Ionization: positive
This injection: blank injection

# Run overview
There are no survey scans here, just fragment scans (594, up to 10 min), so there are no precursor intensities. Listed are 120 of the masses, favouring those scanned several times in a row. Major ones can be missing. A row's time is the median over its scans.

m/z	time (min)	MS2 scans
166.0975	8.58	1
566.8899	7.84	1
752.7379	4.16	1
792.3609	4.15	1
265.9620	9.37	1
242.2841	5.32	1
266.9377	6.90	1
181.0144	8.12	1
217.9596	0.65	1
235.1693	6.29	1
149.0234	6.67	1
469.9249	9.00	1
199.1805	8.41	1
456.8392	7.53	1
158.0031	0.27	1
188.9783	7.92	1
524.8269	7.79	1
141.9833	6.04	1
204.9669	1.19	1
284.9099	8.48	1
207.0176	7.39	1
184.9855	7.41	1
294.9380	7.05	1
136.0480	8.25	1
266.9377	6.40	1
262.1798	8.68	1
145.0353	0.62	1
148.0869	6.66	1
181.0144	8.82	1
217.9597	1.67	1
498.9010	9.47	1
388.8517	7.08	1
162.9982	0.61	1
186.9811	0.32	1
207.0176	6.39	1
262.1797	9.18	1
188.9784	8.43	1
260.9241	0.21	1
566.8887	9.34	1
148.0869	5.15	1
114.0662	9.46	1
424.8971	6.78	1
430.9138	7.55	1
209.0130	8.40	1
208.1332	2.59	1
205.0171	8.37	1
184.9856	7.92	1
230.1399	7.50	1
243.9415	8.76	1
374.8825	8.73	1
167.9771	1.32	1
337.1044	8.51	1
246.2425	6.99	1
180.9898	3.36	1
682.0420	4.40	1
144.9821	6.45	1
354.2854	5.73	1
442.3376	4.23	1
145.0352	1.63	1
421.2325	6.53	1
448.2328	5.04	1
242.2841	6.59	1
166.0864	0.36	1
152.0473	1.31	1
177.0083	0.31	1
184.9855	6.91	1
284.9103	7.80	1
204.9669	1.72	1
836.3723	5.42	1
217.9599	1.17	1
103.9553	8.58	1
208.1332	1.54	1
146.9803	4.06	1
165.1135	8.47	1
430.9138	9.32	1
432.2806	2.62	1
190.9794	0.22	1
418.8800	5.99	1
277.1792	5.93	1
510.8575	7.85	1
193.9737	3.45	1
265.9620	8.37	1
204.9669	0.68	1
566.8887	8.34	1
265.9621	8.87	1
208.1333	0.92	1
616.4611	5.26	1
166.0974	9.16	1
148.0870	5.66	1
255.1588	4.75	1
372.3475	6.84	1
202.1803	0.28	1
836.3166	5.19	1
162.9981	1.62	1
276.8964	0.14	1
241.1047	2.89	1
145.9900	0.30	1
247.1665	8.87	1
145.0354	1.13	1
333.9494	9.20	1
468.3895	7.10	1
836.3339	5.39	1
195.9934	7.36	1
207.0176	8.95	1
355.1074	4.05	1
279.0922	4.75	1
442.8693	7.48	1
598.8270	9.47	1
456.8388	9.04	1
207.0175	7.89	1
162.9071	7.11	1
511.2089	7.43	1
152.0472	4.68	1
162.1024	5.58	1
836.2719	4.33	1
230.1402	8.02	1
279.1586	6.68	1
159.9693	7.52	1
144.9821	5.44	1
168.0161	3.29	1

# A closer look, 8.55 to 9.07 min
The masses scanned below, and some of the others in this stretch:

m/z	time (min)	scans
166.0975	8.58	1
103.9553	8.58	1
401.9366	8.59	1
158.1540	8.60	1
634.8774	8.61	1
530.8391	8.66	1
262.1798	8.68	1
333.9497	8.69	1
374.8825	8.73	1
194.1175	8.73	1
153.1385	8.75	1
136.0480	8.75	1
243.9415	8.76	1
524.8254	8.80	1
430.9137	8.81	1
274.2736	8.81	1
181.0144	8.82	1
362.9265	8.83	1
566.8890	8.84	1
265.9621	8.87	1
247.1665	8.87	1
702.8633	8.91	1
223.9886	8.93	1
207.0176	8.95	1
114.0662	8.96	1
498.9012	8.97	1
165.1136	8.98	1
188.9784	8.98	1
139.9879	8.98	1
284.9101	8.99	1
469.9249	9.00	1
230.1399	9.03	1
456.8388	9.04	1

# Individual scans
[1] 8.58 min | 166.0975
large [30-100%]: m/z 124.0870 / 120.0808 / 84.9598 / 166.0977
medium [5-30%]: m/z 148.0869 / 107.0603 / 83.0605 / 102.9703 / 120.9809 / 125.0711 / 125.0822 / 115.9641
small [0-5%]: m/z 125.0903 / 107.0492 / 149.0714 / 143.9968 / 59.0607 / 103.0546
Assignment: C8H12N3O+; most likely C8H11N3O as [M+H]+. No structure assigned.
Assigned peaks: 83.0605: C4H7N2+ loss of C4H5NO; 107.0603: C6H7N2+ loss of C2H5NO; 124.0870: C6H10N3+ loss of C2H2O; 125.0711: C6H9N2O+ loss of C2H3N; 148.0869: C8H10N3+ loss of H2O; 166.0977: precursor

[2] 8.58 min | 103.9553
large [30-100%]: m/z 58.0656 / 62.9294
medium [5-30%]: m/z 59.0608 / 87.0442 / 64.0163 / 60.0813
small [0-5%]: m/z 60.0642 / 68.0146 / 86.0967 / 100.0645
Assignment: Not annotated.

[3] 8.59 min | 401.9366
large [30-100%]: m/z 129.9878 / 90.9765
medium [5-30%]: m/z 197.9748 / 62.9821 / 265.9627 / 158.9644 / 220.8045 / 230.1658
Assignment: Reads as inorganic or metal-containing ion.

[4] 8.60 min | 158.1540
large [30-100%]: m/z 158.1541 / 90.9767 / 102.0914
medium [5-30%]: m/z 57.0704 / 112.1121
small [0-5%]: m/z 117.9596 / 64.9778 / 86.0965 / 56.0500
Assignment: C9H20NO+; most likely C9H19NO as [M+H]+. No structure assigned.
Assigned peaks: 57.0704: C4H9+; 86.0965: C5H12N+ loss of C4H8O; 102.0914: C5H12NO+ loss of C4H8; 112.1121: C7H14N+ loss of C2H6O; 158.1541: precursor

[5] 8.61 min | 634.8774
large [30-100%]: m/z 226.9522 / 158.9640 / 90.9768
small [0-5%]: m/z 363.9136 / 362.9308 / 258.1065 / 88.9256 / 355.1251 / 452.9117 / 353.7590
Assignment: Reads as salt cluster ion.

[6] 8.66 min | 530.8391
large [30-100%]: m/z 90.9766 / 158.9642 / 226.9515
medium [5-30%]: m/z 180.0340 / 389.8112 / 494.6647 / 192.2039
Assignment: Probably not a sample metabolite as such: salt cluster ion, C5H9O12Cl2Na7K+.

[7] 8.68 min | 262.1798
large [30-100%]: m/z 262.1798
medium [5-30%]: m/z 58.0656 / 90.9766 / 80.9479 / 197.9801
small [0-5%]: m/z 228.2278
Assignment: The ion is C16H24NO2+.

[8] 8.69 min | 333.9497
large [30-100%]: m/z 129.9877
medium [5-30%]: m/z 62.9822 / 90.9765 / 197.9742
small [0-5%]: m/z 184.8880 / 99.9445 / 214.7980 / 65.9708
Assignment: Reads as inorganic or metal-containing ion.

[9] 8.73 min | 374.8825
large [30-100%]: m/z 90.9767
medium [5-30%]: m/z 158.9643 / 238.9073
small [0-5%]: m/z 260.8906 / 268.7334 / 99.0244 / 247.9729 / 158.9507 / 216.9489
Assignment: Reads as inorganic or metal-containing ion.

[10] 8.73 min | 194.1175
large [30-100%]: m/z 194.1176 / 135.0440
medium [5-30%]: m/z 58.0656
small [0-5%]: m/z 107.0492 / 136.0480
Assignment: [M]+ of C11H16NO2; best candidate, uncertain: (4-carboxyphenyl)methyl-trimethylazanium, C[N+](C)(C)Cc1ccc(C(=O)O)cc1.
Assigned peaks: 58.0656: C3H8N+; 107.0492: C7H7O+ loss of C4H9NO; 135.0440: C8H7O2+ loss of C3H9N; 194.1176: precursor
Possible structures for C11H16NO2 [M]+ (probability): (4-carboxyphenyl)methyl-trimethylazanium, C[N+](C)(C)Cc1ccc(C(=O)O)cc1, p=0.58; (3-carboxyphenyl)methyl-trimethylazanium, C[N+](C)(C)Cc1cccc(C(=O)O)c1, p=0.06; not listed, p=0.36

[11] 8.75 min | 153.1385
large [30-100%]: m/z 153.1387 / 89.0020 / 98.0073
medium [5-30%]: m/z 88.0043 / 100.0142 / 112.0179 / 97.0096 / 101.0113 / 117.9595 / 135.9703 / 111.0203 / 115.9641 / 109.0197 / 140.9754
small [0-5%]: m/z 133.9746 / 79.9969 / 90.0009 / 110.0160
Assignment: Ion formula probably C9H17N2+. This scan alone may not settle the call. Some main peaks are unassigned, so the spectrum may be mixed.

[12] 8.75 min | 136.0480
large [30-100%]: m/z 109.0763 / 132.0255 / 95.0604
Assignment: Ion formula probably C4H7N3NaO+.

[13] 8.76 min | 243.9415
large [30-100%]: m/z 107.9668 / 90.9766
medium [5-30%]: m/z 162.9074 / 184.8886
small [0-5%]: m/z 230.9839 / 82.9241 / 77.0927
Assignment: Reads as inorganic or metal-containing ion.

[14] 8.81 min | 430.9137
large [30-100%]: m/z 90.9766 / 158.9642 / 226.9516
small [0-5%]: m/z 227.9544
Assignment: Reads as salt cluster ion.

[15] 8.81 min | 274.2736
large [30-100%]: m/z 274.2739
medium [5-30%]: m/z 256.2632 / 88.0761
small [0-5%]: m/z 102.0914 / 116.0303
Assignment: [M+H]+ of C16H35NO2; a weak lead is Lauryldiethanolamine, CCCCCCCCCCCCN(CCO)CCO or something close to it.
Assigned peaks: 88.0761: C4H10NO+; 102.0914: C5H12NO+; 256.2632: C16H34NO+ loss of H2O; 274.2739: precursor
Possible structures (probability): Lauryldiethanolamine, CCCCCCCCCCCCN(CCO)CCO as [M+H]+, p=0.43; Palmitic acid, CCCCCCCCCCCCCCCC(=O)O as [M+NH4]+, p=0.04; not listed, p=0.53

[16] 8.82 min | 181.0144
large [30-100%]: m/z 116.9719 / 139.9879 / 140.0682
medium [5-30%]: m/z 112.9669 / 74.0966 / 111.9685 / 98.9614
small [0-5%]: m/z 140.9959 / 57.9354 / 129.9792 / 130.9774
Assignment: Reads as inorganic or metal-containing ion.

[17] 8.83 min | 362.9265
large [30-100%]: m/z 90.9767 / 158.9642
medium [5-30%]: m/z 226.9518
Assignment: Reads as salt cluster ion.

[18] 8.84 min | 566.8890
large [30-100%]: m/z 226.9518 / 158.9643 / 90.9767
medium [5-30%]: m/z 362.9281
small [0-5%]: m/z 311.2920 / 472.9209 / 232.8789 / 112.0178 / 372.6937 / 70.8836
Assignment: Reads as salt cluster ion.

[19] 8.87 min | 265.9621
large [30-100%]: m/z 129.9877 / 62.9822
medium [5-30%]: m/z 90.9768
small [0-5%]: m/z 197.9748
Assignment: Reads as inorganic or metal-containing ion.

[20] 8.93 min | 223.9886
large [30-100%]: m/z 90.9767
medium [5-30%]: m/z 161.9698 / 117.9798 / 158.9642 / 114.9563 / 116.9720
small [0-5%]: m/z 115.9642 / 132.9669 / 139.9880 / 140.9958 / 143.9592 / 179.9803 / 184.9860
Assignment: Reads as inorganic or metal-containing ion.

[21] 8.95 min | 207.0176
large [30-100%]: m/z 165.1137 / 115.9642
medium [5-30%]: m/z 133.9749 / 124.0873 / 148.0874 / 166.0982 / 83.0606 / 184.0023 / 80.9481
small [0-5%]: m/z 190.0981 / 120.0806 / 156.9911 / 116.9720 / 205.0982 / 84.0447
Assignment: No confident match or formula.

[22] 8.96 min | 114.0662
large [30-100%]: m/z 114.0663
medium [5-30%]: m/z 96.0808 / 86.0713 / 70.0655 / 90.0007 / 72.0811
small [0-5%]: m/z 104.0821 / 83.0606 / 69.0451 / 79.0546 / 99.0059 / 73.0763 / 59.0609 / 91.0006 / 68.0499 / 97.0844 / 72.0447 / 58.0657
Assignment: The ion is C4H8N3O+. This scan alone may not settle the call.

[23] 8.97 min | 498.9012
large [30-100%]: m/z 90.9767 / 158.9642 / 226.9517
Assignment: Reads as salt cluster ion.

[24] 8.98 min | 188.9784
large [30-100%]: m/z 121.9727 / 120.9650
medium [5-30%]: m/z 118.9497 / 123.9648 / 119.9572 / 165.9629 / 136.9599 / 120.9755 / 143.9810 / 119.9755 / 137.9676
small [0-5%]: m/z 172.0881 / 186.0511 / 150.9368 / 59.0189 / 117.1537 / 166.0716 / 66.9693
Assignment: Reads as inorganic or metal-containing ion.

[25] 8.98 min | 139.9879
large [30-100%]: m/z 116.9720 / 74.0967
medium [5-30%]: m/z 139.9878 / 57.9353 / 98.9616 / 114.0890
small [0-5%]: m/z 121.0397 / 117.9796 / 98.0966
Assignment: Reads as inorganic or metal-containing ion. This scan alone may not settle the call.

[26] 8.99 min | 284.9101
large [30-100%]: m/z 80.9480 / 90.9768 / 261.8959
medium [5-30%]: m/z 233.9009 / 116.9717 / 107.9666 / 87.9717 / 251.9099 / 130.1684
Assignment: Reads as inorganic or metal-containing ion.

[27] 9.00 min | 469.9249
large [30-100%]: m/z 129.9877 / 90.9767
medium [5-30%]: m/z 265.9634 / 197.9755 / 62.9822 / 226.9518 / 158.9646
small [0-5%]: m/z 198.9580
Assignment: Reads as inorganic or metal-containing ion.

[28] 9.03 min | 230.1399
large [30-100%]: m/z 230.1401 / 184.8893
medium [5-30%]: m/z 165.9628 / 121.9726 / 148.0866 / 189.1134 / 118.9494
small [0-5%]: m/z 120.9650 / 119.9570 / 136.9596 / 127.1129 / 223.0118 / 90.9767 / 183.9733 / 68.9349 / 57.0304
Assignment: The ion is C12H16N5+. This scan alone may not settle the call.

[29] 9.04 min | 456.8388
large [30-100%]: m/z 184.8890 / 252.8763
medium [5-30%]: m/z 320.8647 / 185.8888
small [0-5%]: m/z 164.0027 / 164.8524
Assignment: Reads as inorganic or metal-containing ion.

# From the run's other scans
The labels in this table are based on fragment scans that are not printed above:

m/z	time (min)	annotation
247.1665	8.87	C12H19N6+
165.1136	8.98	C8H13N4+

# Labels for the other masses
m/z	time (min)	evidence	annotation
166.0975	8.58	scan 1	probably C8H11N3O [M+H]+
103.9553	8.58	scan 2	no label
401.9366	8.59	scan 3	probably an inorganic or metal-containing ion
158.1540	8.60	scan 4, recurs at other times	probably C9H19NO [M+H]+ (perhaps background, or a peak's tail)
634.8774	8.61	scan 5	probably a salt cluster ion
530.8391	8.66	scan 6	probably a salt cluster ion
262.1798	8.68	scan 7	probably C16H24NO2+
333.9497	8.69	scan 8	probably an inorganic or metal-containing ion
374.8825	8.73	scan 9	probably an inorganic or metal-containing ion
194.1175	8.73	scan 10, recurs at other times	tentatively (4-carboxyphenyl)methyl-trimethylazanium, C11H16NO2 [M]+, usually a lab contaminant (perhaps background, or a peak's tail)
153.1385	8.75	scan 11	tentatively C9H17N2+ (the spectrum may be mixed)
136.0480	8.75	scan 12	tentatively C4H7N3NaO+
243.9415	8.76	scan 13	probably an inorganic or metal-containing ion
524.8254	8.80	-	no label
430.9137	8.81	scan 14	probably a salt cluster ion
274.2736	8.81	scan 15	tentatively Lauryldiethanolamine or an isomer, C16H35NO2 [M+H]+, usually a lab contaminant
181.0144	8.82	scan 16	probably an inorganic or metal-containing ion
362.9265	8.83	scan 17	probably a salt cluster ion
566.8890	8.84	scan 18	probably a salt cluster ion
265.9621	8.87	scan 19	probably an inorganic or metal-containing ion
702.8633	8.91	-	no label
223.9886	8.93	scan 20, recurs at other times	probably an inorganic or metal-containing ion (perhaps background, or a peak's tail)
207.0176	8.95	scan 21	no label
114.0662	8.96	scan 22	probably C4H8N3O+
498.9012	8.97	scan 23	probably a salt cluster ion
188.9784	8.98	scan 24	probably an inorganic or metal-containing ion
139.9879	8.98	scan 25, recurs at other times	probably an inorganic or metal-containing ion (perhaps background, or a peak's tail)
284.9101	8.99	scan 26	probably an inorganic or metal-containing ion
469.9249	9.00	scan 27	probably an inorganic or metal-containing ion
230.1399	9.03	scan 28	probably C12H16N5+
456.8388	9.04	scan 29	probably an inorganic or metal-containing ion